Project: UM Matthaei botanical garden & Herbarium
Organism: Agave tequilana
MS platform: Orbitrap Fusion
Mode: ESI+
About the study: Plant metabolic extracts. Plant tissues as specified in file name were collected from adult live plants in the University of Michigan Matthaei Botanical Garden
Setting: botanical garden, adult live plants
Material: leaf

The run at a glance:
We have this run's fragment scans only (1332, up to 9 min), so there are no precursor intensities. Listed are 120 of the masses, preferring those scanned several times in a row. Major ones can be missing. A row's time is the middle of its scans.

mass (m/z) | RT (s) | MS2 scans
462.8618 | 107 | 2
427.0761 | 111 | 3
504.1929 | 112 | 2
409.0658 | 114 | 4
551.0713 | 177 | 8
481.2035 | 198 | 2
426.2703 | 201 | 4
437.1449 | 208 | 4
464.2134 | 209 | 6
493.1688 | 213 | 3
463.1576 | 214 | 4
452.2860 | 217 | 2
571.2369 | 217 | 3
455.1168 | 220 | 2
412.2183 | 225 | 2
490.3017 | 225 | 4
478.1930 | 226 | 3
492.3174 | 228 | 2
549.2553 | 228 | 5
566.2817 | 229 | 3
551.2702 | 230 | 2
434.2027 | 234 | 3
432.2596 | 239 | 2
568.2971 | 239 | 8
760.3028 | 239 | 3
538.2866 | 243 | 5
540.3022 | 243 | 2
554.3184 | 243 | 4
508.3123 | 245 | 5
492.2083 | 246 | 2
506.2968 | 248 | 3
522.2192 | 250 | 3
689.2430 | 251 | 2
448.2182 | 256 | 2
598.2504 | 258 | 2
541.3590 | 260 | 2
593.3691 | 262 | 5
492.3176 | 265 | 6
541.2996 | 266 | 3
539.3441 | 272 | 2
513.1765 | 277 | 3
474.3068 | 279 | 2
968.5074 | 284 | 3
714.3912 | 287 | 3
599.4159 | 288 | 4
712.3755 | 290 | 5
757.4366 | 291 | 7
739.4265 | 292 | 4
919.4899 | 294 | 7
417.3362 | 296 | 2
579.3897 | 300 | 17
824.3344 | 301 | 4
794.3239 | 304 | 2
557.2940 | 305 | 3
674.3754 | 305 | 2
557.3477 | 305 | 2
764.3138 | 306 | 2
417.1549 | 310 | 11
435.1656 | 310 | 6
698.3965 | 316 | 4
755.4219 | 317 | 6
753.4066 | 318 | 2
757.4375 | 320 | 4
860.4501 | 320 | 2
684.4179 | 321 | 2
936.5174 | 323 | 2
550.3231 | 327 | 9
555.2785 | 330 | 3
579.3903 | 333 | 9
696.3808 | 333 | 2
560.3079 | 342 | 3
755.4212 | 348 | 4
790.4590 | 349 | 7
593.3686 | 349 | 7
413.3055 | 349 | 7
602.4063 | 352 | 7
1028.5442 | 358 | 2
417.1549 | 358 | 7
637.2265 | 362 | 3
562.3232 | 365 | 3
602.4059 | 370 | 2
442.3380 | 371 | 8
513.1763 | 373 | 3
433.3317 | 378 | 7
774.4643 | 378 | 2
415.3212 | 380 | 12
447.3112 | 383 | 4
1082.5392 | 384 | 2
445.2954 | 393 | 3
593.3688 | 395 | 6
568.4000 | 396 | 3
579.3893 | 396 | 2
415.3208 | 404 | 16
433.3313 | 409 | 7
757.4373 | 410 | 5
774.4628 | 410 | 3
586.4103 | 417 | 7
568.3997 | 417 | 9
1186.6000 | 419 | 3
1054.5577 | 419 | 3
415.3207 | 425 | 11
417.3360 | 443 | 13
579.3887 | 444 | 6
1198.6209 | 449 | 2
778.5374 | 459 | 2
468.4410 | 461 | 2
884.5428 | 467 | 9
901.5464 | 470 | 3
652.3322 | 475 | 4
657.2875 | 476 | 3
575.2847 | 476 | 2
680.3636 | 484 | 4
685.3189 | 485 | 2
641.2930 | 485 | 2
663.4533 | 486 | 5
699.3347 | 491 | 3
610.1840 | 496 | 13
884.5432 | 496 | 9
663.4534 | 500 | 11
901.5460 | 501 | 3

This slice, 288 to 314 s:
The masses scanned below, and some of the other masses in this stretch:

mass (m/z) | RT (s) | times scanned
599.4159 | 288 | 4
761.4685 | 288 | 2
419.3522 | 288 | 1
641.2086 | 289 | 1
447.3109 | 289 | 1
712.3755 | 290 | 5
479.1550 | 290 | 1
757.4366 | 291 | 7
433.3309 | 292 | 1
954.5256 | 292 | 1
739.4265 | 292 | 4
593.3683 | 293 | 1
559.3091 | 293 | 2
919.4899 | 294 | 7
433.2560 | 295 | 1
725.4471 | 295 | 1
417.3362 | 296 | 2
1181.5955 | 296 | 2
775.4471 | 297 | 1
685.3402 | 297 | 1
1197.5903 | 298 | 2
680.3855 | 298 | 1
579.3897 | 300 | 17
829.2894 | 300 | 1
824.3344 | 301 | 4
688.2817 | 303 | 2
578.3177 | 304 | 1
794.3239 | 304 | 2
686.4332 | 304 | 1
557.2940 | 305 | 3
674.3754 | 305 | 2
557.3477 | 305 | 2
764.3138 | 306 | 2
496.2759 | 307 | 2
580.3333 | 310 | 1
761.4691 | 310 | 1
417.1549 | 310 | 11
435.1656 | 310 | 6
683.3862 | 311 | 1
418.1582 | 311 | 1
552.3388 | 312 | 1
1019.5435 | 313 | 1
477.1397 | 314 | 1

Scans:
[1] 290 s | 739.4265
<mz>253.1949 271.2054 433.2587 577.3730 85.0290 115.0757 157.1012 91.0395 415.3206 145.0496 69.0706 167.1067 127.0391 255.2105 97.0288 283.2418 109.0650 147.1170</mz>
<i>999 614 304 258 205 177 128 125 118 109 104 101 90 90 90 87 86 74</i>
Tentatively CC(CCC1(O)OC2CC3C4CC=C5CC(OC6OC(CO)C(O)C(O)C6O)CCC5(C)C4CCC3(C)C2C1C)COC1OC(CO)C(O)C(O)C1O or a related isomer (C39H64O14, [M+H-H2O]+). Likely class: Steroids and steroid derivatives.
Ranked candidates:
- 0.13 CC(CCC1(O)OC2CC3C4CC=C5CC(OC6OC(CO)C(O)C(O)C6O)CCC5(C)C4CCC3(C)C2C1C)COC1OC(CO)C(O)C(O)C1O as [M+H-H2O]+
- 0.13 Funkioside C, CC1CCC2(OC1)OC1CC3C4CC=C5CC(OC6OC(CO)C(OC7OC(CO)C(O)C(O)C7O)C(O)C6O)CCC5(C)C4CCC3(C)C1C2C as [M+H]+
- 0.07 Melongoside F, CC1CCC2(OC1)OC1CC3C4CC=C5CC(OC6OC(CO)C(O)C(O)C6OC6OC(CO)C(O)C(O)C6O)CCC5(C)C4CCC3(C)C1C2C as [M+H]+
- 0.04 CC1CCC2(OC1)OC1CC3C4CC=C5CC(OC6OC(CO)C(O)C(OC7OC(CO)C(O)C(O)C7O)C6O)CCC5(C)C4CCC3(C)C1C2C as [M+H]+
- 0.63 none of these
Peak formulas, by exact mass:
- m/z 577.3730 C33H53O8+
- m/z 433.2587 C25H37O6+
- m/z 415.3206 C27H43O3+
- m/z 283.2418 C21H31+
- m/z 271.2054 C19H27O+
- m/z 255.2105 C19H27+
- m/z 253.1949 C19H25+
- m/z 167.1067 C10H15O2+
- m/z 157.1012 C12H13+
- m/z 147.1170 C11H15+
- m/z 145.0496 C6H9O4+
- m/z 127.0391 C6H7O3+
- m/z 115.0757 C6H11O2+
- m/z 109.0650 C7H9O+
- m/z 97.0288 C5H5O2+
- m/z 91.0395 C3H7O3+
- m/z 85.0290 C4H5O2+
- m/z 69.0706 C5H9+

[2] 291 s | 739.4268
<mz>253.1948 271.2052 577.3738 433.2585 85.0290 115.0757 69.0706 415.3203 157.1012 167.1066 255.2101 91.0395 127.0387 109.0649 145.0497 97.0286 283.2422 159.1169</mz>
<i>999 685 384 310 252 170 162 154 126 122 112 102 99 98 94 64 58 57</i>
Tentatively CC(CCC1(O)OC2CC3C4CC=C5CC(OC6OC(CO)C(O)C(O)C6O)CCC5(C)C4CCC3(C)C2C1C)COC1OC(CO)C(O)C(O)C1O or a related isomer (C39H64O14, [M+H-H2O]+). Likely class: Steroids and steroid derivatives.
Ranked candidates:
- 0.12 CC(CCC1(O)OC2CC3C4CC=C5CC(OC6OC(CO)C(O)C(O)C6O)CCC5(C)C4CCC3(C)C2C1C)COC1OC(CO)C(O)C(O)C1O as [M+H-H2O]+
- 0.12 Funkioside C, CC1CCC2(OC1)OC1CC3C4CC=C5CC(OC6OC(CO)C(OC7OC(CO)C(O)C(O)C7O)C(O)C6O)CCC5(C)C4CCC3(C)C1C2C as [M+H]+
- 0.07 Melongoside F, CC1CCC2(OC1)OC1CC3C4CC=C5CC(OC6OC(CO)C(O)C(O)C6OC6OC(CO)C(O)C(O)C6O)CCC5(C)C4CCC3(C)C1C2C as [M+H]+
- 0.04 CC1CCC2(OC1)OC1CC3C4CC=C5CC(OC6OC(CO)C(O)C(OC7OC(CO)C(O)C(O)C7O)C6O)CCC5(C)C4CCC3(C)C1C2C as [M+H]+
- 0.65 none of these
Peak formulas, by exact mass:
- m/z 577.3738 C33H53O8+
- m/z 433.2585 C25H37O6+
- m/z 415.3203 C27H43O3+
- m/z 283.2422 C21H31+
- m/z 271.2052 C19H27O+
- m/z 255.2101 C19H27+
- m/z 253.1948 C19H25+
- m/z 167.1066 C10H15O2+
- m/z 159.1169 C12H15+
- m/z 157.1012 C12H13+
- m/z 145.0497 C6H9O4+
- m/z 127.0387 C6H7O3+
- m/z 115.0757 C6H11O2+
- m/z 109.0649 C7H9O+
- m/z 97.0286 C5H5O2+
- m/z 91.0395 C3H7O3+
- m/z 85.0290 C4H5O2+
- m/z 69.0706 C5H9+

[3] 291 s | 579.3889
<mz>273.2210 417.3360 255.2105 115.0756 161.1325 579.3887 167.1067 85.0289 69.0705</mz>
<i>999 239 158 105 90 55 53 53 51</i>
Tentatively Timosaponin a1, CC1CCC2(OC1)OC1CC3C4CCC5CC(OC6OC(CO)C(O)C(O)C6O)CCC5(C)C4CCC3(C)C1C2C or a related isomer (C33H54O8, [M+H]+).
Peak formulas, by exact mass:
- m/z 579.3887 precursor
- m/z 417.3360 C27H45O3+
- m/z 273.2210 C19H29O+
- m/z 255.2105 C19H27+
- m/z 167.1067 C10H15O2+
- m/z 161.1325 C12H17+
- m/z 115.0756 C6H11O2+
- m/z 85.0289 C4H5O2+
- m/z 69.0705 C5H9+

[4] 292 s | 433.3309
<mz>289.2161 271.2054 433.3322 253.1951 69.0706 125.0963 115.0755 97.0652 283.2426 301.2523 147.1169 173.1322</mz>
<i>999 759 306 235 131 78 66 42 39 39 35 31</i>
Composition C27H45O4+; not identified further. Likely class: Prenol lipids.
Peak formulas, by exact mass:
- m/z 433.3322 precursor
- m/z 289.2161 C19H29O2+
- m/z 271.2054 C19H27O+
- m/z 125.0963 C8H13O+
- m/z 115.0755 C6H11O2+
- m/z 97.0652 C6H9O+
- m/z 69.0706 C5H9+

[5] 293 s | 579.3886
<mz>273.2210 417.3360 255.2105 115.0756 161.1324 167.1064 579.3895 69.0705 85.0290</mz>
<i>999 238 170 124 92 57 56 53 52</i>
Tentatively Timosaponin a1, CC1CCC2(OC1)OC1CC3C4CCC5CC(OC6OC(CO)C(O)C(O)C6O)CCC5(C)C4CCC3(C)C1C2C or a related isomer (C33H54O8, [M+H]+).
Peak formulas, by exact mass:
- m/z 579.3895 precursor
- m/z 417.3360 C27H45O3+
- m/z 273.2210 C19H29O+
- m/z 255.2105 C19H27+
- m/z 167.1064 C10H15O2+
- m/z 161.1324 C12H17+
- m/z 115.0756 C6H11O2+
- m/z 85.0290 C4H5O2+
- m/z 69.0705 C5H9+

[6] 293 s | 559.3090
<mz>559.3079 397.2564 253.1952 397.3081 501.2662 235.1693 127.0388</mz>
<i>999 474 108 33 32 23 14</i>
Tentative composition C26H48NaO11+. This scan alone may not settle the call.
Peak formulas, by exact mass:
- m/z 559.3079 precursor
- m/z 501.2662 C23H42NaO10+
- m/z 397.2564 C20H38NaO6+
- m/z 253.1952 C19H25+
- m/z 235.1693 C15H23O2+

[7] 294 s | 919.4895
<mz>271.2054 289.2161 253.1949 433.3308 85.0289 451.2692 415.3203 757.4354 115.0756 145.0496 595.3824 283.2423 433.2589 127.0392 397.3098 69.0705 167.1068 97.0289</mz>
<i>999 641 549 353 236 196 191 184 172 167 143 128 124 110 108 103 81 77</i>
Composition C45H75O19+; not identified further. Likely class: Steroids and steroid derivatives.
Ranked candidates for C45H74O19 [M+H]+:
- 0.04 CC(CCC1(O)OC2CC3C4CC=C5CC(OC6OC(CO)C(OC7OC(CO)C(O)C(O)C7O)C(O)C6O)CCC5(C)C4CCC3(C)C2C1C)COC1OC(CO)C(O)C(O)C1O
- 0.04 Melongoside O, CC(CCC1(O)OC2CC3C4CC=C5CC(OC6OC(CO)C(O)C(OC7OC(CO)C(O)C(O)C7O)C6O)CCC5(C)C4CCC3(C)C2C1C)COC1OC(CO)C(O)C(O)C1O
- 0.03 CC(CCC1(O)OC2CC3C4CC=C5CC(OC6OC(CO)C(O)C(O)C6OC6OC(CO)C(O)C(O)C6O)CCC5(C)C4CCC3(C)C2C1C)COC1OC(CO)C(O)C(O)C1O
- 0.89 none of these
Peak formulas, by exact mass:
- m/z 757.4354 C39H65O14+
- m/z 595.3824 C33H55O9+
- m/z 451.2692 C25H39O7+
- m/z 433.3308 C27H45O4+
- m/z 433.2589 C25H37O6+
- m/z 415.3203 C27H43O3+
- m/z 397.3098 C27H41O2+
- m/z 289.2161 C19H29O2+
- m/z 283.2423 C21H31+
- m/z 271.2054 C19H27O+
- m/z 253.1949 C19H25+
- m/z 167.1068 C10H15O2+
- m/z 145.0496 C6H9O4+
- m/z 127.0392 C6H7O3+
- m/z 115.0756 C6H11O2+
- m/z 97.0289 C5H5O2+
- m/z 85.0289 C4H5O2+
- m/z 69.0705 C5H9+

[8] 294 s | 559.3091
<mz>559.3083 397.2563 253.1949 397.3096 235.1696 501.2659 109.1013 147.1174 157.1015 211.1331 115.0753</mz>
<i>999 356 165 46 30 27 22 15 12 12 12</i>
Tentative composition C26H48NaO11+. This scan alone may not settle the call.
Peak formulas, by exact mass:
- m/z 559.3083 precursor
- m/z 501.2659 C23H42NaO10+
- m/z 397.2563 C20H38NaO6+
- m/z 253.1949 C19H25+
- m/z 235.1696 C15H23O2+
- m/z 147.1174 C11H15+
- m/z 109.1013 C8H13+

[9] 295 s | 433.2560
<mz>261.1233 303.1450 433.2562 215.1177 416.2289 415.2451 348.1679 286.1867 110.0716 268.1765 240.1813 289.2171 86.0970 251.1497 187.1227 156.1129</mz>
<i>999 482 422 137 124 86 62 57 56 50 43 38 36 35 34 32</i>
Likely formula C21H32N6O4 ([M+H]+, ion C21H33N6O4+).
Peak formulas, by exact mass:
- m/z 433.2562 precursor
- m/z 416.2289 C21H30N5O4+
- m/z 415.2451 C21H31N6O3+
- m/z 303.1450 C15H19N4O3+
- m/z 286.1867 C12H24N5O3+
- m/z 268.1765 C12H22N5O2+
- m/z 261.1233 C14H17N2O3+
- m/z 240.1813 C11H22N5O+
- m/z 215.1177 C13H15N2O+
- m/z 110.0716 C5H8N3+

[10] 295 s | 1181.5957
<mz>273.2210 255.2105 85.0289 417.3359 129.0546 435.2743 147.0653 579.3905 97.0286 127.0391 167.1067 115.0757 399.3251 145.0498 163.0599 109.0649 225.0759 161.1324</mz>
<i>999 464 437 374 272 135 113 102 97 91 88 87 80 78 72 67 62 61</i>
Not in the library, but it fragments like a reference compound (CC(CCC1(O)OC2CC3C4CCC5CC(OC6OC(CO)C(O)C(OC7OCC(O)C(O)C7OC7OC(C)C(O)C(O)C7OC7OC(CO)C(O)C(O)C7O)C6O)CCC5(C)C4CCC3(C)C2C1C)COC1OC(CO)C(O)C(O)C1O) offset by -18.0106 = -H2O. Ion formula C56H93O26+. The scaffold is a hypothesis.
Peak formulas, by exact mass:
- m/z 417.3359 C27H45O3+
- m/z 399.3251 C27H43O2+
- m/z 273.2210 C19H29O+
- m/z 255.2105 C19H27+
- m/z 225.0759 C11H13O5+
- m/z 167.1067 C10H15O2+
- m/z 163.0599 C6H11O5+
- m/z 161.1324 C12H17+
- m/z 147.0653 C6H11O4+
- m/z 145.0498 C6H9O4+
- m/z 129.0546 C6H9O3+
- m/z 127.0391 C6H7O3+
- m/z 115.0757 C6H11O2+
- m/z 109.0649 C7H9O+
- m/z 97.0286 C5H5O2+
- m/z 85.0289 C4H5O2+

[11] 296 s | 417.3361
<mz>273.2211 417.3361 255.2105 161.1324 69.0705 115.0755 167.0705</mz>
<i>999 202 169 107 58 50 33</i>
[M+H]+, C27H44O3, CC1CCC2(OC1)OC1CC3C4CCC5CC(O)CCC5(C)C4CCC3(C)C1C2C, Tigogenin [level 2]. (Lipids and lipid-like molecules > Prenol lipids).
Peak formulas, by exact mass:
- m/z 417.3361 precursor
- m/z 273.2211 C19H29O+
- m/z 255.2105 C19H27+
- m/z 161.1324 C12H17+
- m/z 115.0755 C6H11O2+
- m/z 69.0705 C5H9+

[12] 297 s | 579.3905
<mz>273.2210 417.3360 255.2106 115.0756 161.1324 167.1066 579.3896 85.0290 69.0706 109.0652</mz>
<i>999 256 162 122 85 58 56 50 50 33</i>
Tentatively Timosaponin a1, CC1CCC2(OC1)OC1CC3C4CCC5CC(OC6OC(CO)C(O)C(O)C6O)CCC5(C)C4CCC3(C)C1C2C or a related isomer (C33H54O8, [M+H]+).
Peak formulas, by exact mass:
- m/z 579.3896 precursor
- m/z 417.3360 C27H45O3+
- m/z 273.2210 C19H29O+
- m/z 255.2106 C19H27+
- m/z 167.1066 C10H15O2+
- m/z 161.1324 C12H17+
- m/z 115.0756 C6H11O2+
- m/z 85.0290 C4H5O2+
- m/z 69.0706 C5H9+

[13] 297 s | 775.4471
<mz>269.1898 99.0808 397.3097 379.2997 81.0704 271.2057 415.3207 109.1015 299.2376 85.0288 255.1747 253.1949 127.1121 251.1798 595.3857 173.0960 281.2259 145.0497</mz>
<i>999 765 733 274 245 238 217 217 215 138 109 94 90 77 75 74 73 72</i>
Likely formula C39H66O15 ([M+H]+, ion C39H67O15+). Likely class: Steroids and steroid derivatives.
Peak formulas, by exact mass:
- m/z 595.3857 C33H55O9+
- m/z 415.3207 C27H43O3+
- m/z 397.3097 C27H41O2+
- m/z 379.2997 C27H39O+
- m/z 299.2376 C21H31O+
- m/z 281.2259 C21H29+
- m/z 271.2057 C19H27O+
- m/z 269.1898 C19H25O+
- m/z 255.1747 C18H23O+
- m/z 253.1949 C19H25+
- m/z 251.1798 C19H23+
- m/z 173.0960 C12H13O+
- m/z 145.0497 C6H9O4+
- m/z 127.1121 C8H15O+
- m/z 109.1015 C8H13+
- m/z 99.0808 C6H11O+
- m/z 85.0288 C4H5O2+
- m/z 81.0704 C6H9+

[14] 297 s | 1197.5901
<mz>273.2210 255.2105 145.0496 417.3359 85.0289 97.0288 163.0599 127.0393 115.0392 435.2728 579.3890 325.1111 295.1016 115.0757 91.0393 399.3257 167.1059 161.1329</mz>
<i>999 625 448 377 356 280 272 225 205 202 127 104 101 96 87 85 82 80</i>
Tentatively CC1CCC2(OC1)OC1CC3C4CCC5CC(OC6OC(CO)C(OC7OC(CO)C(O)C(OC8OC(CO)C(O)C(OC9OCC(O)C(O)C9O)C8O)C7OC7OC(CO)C(O)C(O)C7O)C(O)C6O)CCC5(C)C4CCC3(C)C1C2C or a related isomer (C56H92O27, [M+H]+). Likely class: Steroids and steroid derivatives.
Peak formulas, by exact mass:
- m/z 417.3359 C27H45O3+
- m/z 399.3257 C27H43O2+
- m/z 295.1016 C11H19O9+
- m/z 273.2210 C19H29O+
- m/z 255.2105 C19H27+
- m/z 167.1059 C10H15O2+
- m/z 163.0599 C6H11O5+
- m/z 161.1329 C12H17+
- m/z 145.0496 C6H9O4+
- m/z 127.0393 C6H7O3+
- m/z 115.0757 C6H11O2+
- m/z 115.0392 C5H7O3+
- m/z 97.0288 C5H5O2+
- m/z 91.0393 C3H7O3+
- m/z 85.0289 C4H5O2+

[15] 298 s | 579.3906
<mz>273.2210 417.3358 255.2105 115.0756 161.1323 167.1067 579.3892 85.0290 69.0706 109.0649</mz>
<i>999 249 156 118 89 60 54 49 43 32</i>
Tentatively Timosaponin a1, CC1CCC2(OC1)OC1CC3C4CCC5CC(OC6OC(CO)C(O)C(O)C6O)CCC5(C)C4CCC3(C)C1C2C or a related isomer (C33H54O8, [M+H]+).
Peak formulas, by exact mass:
- m/z 579.3892 precursor
- m/z 417.3358 C27H45O3+
- m/z 273.2210 C19H29O+
- m/z 255.2105 C19H27+
- m/z 167.1067 C10H15O2+
- m/z 161.1323 C12H17+
- m/z 115.0756 C6H11O2+
- m/z 85.0290 C4H5O2+
- m/z 69.0706 C5H9+

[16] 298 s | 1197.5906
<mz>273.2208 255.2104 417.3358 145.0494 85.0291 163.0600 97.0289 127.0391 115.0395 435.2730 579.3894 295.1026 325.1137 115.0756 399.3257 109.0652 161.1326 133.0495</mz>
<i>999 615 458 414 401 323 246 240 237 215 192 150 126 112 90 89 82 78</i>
Tentatively CC1CCC2(OC1)OC1CC3C4CCC5CC(OC6OC(CO)C(OC7OC(CO)C(O)C(OC8OC(CO)C(O)C(OC9OCC(O)C(O)C9O)C8O)C7OC7OC(CO)C(O)C(O)C7O)C(O)C6O)CCC5(C)C4CCC3(C)C1C2C or a related isomer (C56H92O27, [M+H]+). Likely class: Steroids and steroid derivatives.
Peak formulas, by exact mass:
- m/z 435.2730 C25H39O6+
- m/z 417.3358 C27H45O3+
- m/z 399.3257 C27H43O2+
- m/z 325.1137 C12H21O10+
- m/z 295.1026 C11H19O9+
- m/z 273.2208 C19H29O+
- m/z 255.2104 C19H27+
- m/z 163.0600 C6H11O5+
- m/z 161.1326 C12H17+
- m/z 145.0494 C6H9O4+
- m/z 133.0495 C5H9O4+
- m/z 127.0391 C6H7O3+
- m/z 115.0756 C6H11O2+
- m/z 115.0395 C5H7O3+
- m/z 109.0652 C7H9O+
- m/z 97.0289 C5H5O2+
- m/z 85.0291 C4H5O2+

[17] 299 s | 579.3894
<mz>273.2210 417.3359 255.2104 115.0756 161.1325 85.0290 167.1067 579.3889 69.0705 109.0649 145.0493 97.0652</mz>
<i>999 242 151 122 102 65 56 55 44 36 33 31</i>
Tentatively Timosaponin a1, CC1CCC2(OC1)OC1CC3C4CCC5CC(OC6OC(CO)C(O)C(O)C6O)CCC5(C)C4CCC3(C)C1C2C or a related isomer (C33H54O8, [M+H]+).
Peak formulas, by exact mass:
- m/z 579.3889 precursor
- m/z 417.3359 C27H45O3+
- m/z 273.2210 C19H29O+
- m/z 255.2104 C19H27+
- m/z 167.1067 C10H15O2+
- m/z 161.1325 C12H17+
- m/z 115.0756 C6H11O2+
- m/z 85.0290 C4H5O2+
- m/z 69.0705 C5H9+

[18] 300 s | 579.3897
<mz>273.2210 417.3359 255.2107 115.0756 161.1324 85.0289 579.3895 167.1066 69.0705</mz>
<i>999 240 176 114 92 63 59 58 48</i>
Tentatively Timosaponin a1, CC1CCC2(OC1)OC1CC3C4CCC5CC(OC6OC(CO)C(O)C(O)C6O)CCC5(C)C4CCC3(C)C1C2C or a related isomer (C33H54O8, [M+H]+).
Peak formulas, by exact mass:
- m/z 579.3895 precursor
- m/z 417.3359 C27H45O3+
- m/z 273.2210 C19H29O+
- m/z 255.2107 C19H27+
- m/z 167.1066 C10H15O2+
- m/z 161.1324 C12H17+
- m/z 115.0756 C6H11O2+
- m/z 85.0289 C4H5O2+
- m/z 69.0705 C5H9+

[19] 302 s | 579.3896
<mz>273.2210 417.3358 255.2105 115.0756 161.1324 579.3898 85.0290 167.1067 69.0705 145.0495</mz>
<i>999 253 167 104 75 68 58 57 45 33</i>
Tentatively Timosaponin a1, CC1CCC2(OC1)OC1CC3C4CCC5CC(OC6OC(CO)C(O)C(O)C6O)CCC5(C)C4CCC3(C)C1C2C or a related isomer (C33H54O8, [M+H]+).
Peak formulas, by exact mass:
- m/z 579.3898 precursor
- m/z 417.3358 C27H45O3+
- m/z 273.2210 C19H29O+
- m/z 255.2105 C19H27+
- m/z 167.1067 C10H15O2+
- m/z 161.1324 C12H17+
- m/z 115.0756 C6H11O2+
- m/z 85.0290 C4H5O2+
- m/z 69.0705 C5H9+

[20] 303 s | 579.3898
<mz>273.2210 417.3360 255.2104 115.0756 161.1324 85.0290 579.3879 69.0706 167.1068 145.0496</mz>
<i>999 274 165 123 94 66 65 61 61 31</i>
Tentatively Timosaponin a1, CC1CCC2(OC1)OC1CC3C4CCC5CC(OC6OC(CO)C(O)C(O)C6O)CCC5(C)C4CCC3(C)C1C2C or a related isomer (C33H54O8, [M+H]+).
Peak formulas, by exact mass:
- m/z 579.3879 precursor
- m/z 417.3360 C27H45O3+
- m/z 273.2210 C19H29O+
- m/z 255.2104 C19H27+
- m/z 167.1068 C10H15O2+
- m/z 161.1324 C12H17+
- m/z 115.0756 C6H11O2+
- m/z 85.0290 C4H5O2+
- m/z 69.0706 C5H9+

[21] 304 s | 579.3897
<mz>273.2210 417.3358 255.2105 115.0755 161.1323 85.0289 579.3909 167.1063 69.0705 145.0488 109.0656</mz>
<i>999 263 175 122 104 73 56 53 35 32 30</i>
Tentatively Timosaponin a1, CC1CCC2(OC1)OC1CC3C4CCC5CC(OC6OC(CO)C(O)C(O)C6O)CCC5(C)C4CCC3(C)C1C2C or a related isomer (C33H54O8, [M+H]+).
Peak formulas, by exact mass:
- m/z 579.3909 precursor
- m/z 417.3358 C27H45O3+
- m/z 273.2210 C19H29O+
- m/z 255.2105 C19H27+
- m/z 167.1063 C10H15O2+
- m/z 161.1323 C12H17+
- m/z 115.0755 C6H11O2+
- m/z 85.0289 C4H5O2+

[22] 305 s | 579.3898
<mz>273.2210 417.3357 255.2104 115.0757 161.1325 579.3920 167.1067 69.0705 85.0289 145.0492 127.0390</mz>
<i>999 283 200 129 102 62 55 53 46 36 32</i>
Tentatively Timosaponin a1, CC1CCC2(OC1)OC1CC3C4CCC5CC(OC6OC(CO)C(O)C(O)C6O)CCC5(C)C4CCC3(C)C1C2C or a related isomer (C33H54O8, [M+H]+).
Peak formulas, by exact mass:
- m/z 579.3920 precursor
- m/z 417.3357 C27H45O3+
- m/z 273.2210 C19H29O+
- m/z 255.2104 C19H27+
- m/z 167.1067 C10H15O2+
- m/z 161.1325 C12H17+
- m/z 115.0757 C6H11O2+
- m/z 85.0289 C4H5O2+
- m/z 69.0705 C5H9+

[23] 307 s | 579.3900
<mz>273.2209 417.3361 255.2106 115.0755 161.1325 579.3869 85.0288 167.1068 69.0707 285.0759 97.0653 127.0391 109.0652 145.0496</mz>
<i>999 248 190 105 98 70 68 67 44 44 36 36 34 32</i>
[M+H]+ of C33H54O8; probably Timosaponin a1, CC1CCC2(OC1)OC1CC3C4CCC5CC(OC6OC(CO)C(O)C(O)C6O)CCC5(C)C4CCC3(C)C1C2C or a near isomer.
Ranked candidates:
- 0.50 Timosaponin a1, CC1CCC2(OC1)OC1CC3C4CCC5CC(OC6OC(CO)C(O)C(O)C6O)CCC5(C)C4CCC3(C)C1C2C as [M+H]+
- 0.05 Asparagoside B, CC(CCC1(O)OC2CC3C4CCC5CC(O)CCC5(C)C4CCC3(C)C2C1C)COC1OC(CO)C(O)C(O)C1O as [M+H-H2O]+
- 0.03 CC1CCC2(OC1)OC1CC3C4CCC5CC(OC(O)C(O)=C(O)C(O)CCO)CCC5(C)C4CCC3(C)C1C2C as [M+H]+
- 0.42 none of these
Peak formulas, by exact mass:
- m/z 579.3869 precursor
- m/z 417.3361 C27H45O3+
- m/z 285.0759 C16H13O5+
- m/z 273.2209 C19H29O+
- m/z 255.2106 C19H27+
- m/z 167.1068 C10H15O2+
- m/z 161.1325 C12H17+
- m/z 115.0755 C6H11O2+
- m/z 85.0288 C4H5O2+
- m/z 69.0707 C5H9+

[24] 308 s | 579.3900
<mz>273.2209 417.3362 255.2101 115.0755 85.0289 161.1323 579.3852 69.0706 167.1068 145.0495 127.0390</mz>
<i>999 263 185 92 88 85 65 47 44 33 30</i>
[M+H]+ of C33H54O8; probably Timosaponin a1, CC1CCC2(OC1)OC1CC3C4CCC5CC(OC6OC(CO)C(O)C(O)C6O)CCC5(C)C4CCC3(C)C1C2C or a near isomer.
Ranked candidates:
- 0.50 Timosaponin a1, CC1CCC2(OC1)OC1CC3C4CCC5CC(OC6OC(CO)C(O)C(O)C6O)CCC5(C)C4CCC3(C)C1C2C as [M+H]+
- 0.05 Asparagoside B, CC(CCC1(O)OC2CC3C4CCC5CC(O)CCC5(C)C4CCC3(C)C2C1C)COC1OC(CO)C(O)C(O)C1O as [M+H-H2O]+
- 0.03 CC1CCC2(OC1)OC1CC3C4CCC5CC(OC(O)C(O)=C(O)C(O)CCO)CCC5(C)C4CCC3(C)C1C2C as [M+H]+
- 0.42 none of these
Peak formulas, by exact mass:
- m/z 579.3852 precursor
- m/z 417.3362 C27H45O3+
- m/z 273.2209 C19H29O+
- m/z 255.2101 C19H27+
- m/z 167.1068 C10H15O2+
- m/z 161.1323 C12H17+
- m/z 115.0755 C6H11O2+
- m/z 85.0289 C4H5O2+
- m/z 69.0706 C5H9+

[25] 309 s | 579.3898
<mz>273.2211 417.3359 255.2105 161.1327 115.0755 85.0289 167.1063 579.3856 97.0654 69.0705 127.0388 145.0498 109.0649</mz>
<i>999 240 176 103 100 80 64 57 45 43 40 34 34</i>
[M+H]+ of C33H54O8; probably Timosaponin a1, CC1CCC2(OC1)OC1CC3C4CCC5CC(OC6OC(CO)C(O)C(O)C6O)CCC5(C)C4CCC3(C)C1C2C or a near isomer.
Ranked candidates:
- 0.50 Timosaponin a1, CC1CCC2(OC1)OC1CC3C4CCC5CC(OC6OC(CO)C(O)C(O)C6O)CCC5(C)C4CCC3(C)C1C2C as [M+H]+
- 0.05 Asparagoside B, CC(CCC1(O)OC2CC3C4CCC5CC(O)CCC5(C)C4CCC3(C)C2C1C)COC1OC(CO)C(O)C(O)C1O as [M+H-H2O]+
- 0.03 CC1CCC2(OC1)OC1CC3C4CCC5CC(OC(O)C(O)=C(O)C(O)CCO)CCC5(C)C4CCC3(C)C1C2C as [M+H]+
- 0.42 none of these
Peak formulas, by exact mass:
- m/z 579.3856 precursor
- m/z 417.3359 C27H45O3+
- m/z 273.2211 C19H29O+
- m/z 255.2105 C19H27+
- m/z 167.1063 C10H15O2+
- m/z 161.1327 C12H17+
- m/z 127.0388 C6H7O3+
- m/z 115.0755 C6H11O2+
- m/z 97.0654 C6H9O+
- m/z 85.0289 C4H5O2+
- m/z 69.0705 C5H9+

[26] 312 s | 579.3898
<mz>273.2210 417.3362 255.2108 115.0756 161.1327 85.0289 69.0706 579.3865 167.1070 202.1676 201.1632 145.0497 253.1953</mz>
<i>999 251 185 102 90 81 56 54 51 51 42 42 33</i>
[M+H]+ of C33H54O8; probably Timosaponin a1, CC1CCC2(OC1)OC1CC3C4CCC5CC(OC6OC(CO)C(O)C(O)C6O)CCC5(C)C4CCC3(C)C1C2C or a near isomer.
Ranked candidates:
- 0.49 Timosaponin a1, CC1CCC2(OC1)OC1CC3C4CCC5CC(OC6OC(CO)C(O)C(O)C6O)CCC5(C)C4CCC3(C)C1C2C as [M+H]+
- 0.05 Asparagoside B, CC(CCC1(O)OC2CC3C4CCC5CC(O)CCC5(C)C4CCC3(C)C2C1C)COC1OC(CO)C(O)C(O)C1O as [M+H-H2O]+
- 0.03 CC1CCC2(OC1)OC1CC3C4CCC5CC(OC(O)C(O)=C(O)C(O)CCO)CCC5(C)C4CCC3(C)C1C2C as [M+H]+
- 0.43 none of these
Peak formulas, by exact mass:
- m/z 579.3865 precursor
- m/z 417.3362 C27H45O3+
- m/z 273.2210 C19H29O+
- m/z 255.2108 C19H27+
- m/z 201.1632 C15H21+
- m/z 167.1070 C10H15O2+
- m/z 161.1327 C12H17+
- m/z 145.0497 C6H9O4+
- m/z 115.0756 C6H11O2+
- m/z 85.0289 C4H5O2+
- m/z 69.0706 C5H9+

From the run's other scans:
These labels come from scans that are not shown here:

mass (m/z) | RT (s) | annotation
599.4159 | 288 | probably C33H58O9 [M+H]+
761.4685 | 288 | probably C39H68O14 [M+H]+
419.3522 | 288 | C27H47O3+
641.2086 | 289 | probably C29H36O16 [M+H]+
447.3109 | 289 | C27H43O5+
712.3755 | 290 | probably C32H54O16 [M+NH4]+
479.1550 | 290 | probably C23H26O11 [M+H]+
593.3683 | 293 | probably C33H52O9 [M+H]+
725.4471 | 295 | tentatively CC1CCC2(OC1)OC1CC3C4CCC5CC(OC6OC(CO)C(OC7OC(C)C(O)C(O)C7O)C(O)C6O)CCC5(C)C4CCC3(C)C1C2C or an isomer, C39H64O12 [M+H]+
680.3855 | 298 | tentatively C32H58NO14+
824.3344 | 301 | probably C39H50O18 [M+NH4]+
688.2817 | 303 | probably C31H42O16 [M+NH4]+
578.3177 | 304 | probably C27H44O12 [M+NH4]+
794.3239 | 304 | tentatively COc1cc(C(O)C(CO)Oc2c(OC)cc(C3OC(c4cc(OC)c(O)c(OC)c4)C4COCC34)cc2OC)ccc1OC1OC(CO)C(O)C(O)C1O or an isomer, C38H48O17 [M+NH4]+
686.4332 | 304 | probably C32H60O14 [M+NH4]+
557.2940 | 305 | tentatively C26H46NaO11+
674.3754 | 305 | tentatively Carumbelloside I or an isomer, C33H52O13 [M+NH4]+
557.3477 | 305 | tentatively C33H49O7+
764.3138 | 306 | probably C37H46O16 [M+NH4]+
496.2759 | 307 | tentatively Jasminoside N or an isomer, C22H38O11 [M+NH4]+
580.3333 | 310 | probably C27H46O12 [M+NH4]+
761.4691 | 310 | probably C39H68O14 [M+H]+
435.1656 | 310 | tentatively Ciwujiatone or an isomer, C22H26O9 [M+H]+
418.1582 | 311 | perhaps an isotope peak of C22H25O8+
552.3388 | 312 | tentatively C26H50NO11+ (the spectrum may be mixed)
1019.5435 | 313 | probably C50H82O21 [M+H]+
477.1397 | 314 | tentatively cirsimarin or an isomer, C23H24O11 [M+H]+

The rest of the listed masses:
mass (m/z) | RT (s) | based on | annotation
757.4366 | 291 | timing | probably [M+H]+ of the molecule that gives 739.4265 (C39H64O14)
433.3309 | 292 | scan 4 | C27H45O4+
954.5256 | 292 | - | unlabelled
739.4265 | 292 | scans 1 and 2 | tentatively CC(CCC1(O)OC2CC3C4CC=C5CC(OC6OC(CO)C(O)C(O)C6O)CCC5(C)C4CCC3(C)C2C1C)COC1OC(CO)C(O)C(O)C1O or an isomer, C39H64O14 [M+H-H2O]+
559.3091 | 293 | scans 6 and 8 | tentatively C26H48NaO11+
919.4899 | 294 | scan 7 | C45H75O19+
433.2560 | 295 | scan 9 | probably C21H32N6O4 [M+H]+
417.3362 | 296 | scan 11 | putatively Tigogenin, C27H44O3 [M+H]+
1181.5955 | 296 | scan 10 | C56H93O26+
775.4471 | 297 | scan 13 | probably C39H66O15 [M+H]+
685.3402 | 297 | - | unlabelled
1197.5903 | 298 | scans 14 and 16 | tentatively CC1CCC2(OC1)OC1CC3C4CCC5CC(OC6OC(CO)C(OC7OC(CO)C(O)C(OC8OC(CO)C(O)C(OC9OCC(O)C(O)C9O)C8O)C7OC7OC(CO)C(O)C(O)C7O)C(O)C6O)CCC5(C)C4CCC3(C)C1C2C or an isomer, C56H92O27 [M+H]+
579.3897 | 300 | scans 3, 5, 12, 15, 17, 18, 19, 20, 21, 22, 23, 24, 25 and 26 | likely Timosaponin a1 or an isomer, C33H54O8 [M+H]+
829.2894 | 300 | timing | probably [M+Na]+ of the molecule that gives 824.3344 (C39H50O18)
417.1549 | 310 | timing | probably [M+H-H2O]+ of the molecule that gives 435.1656 (tentatively Ciwujiatone or an isomer)
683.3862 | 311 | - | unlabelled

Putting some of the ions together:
- At 292 s, 2 masses probably come from one molecule, tentatively CC(CCC1(O)OC2CC3C4CC=C5CC(OC6OC(CO)C(O)C(O)C6O)CCC5(C)C4CCC3(C)C2C1C)COC1OC(CO)C(O)C(O)C1O or an isomer (C39H64O14): 739.4265 [M+H-H2O]+ and 757.4366 [M+H]+.
- At 301 s, 2 masses probably come from one molecule, C39H50O18: 824.3344 [M+NH4]+ and 829.2894 [M+Na]+.
- At 310 s, 2 masses probably come from one molecule, tentatively Ciwujiatone or an isomer (C22H26O9): 435.1656 [M+H]+ and 417.1549 [M+H-H2O]+.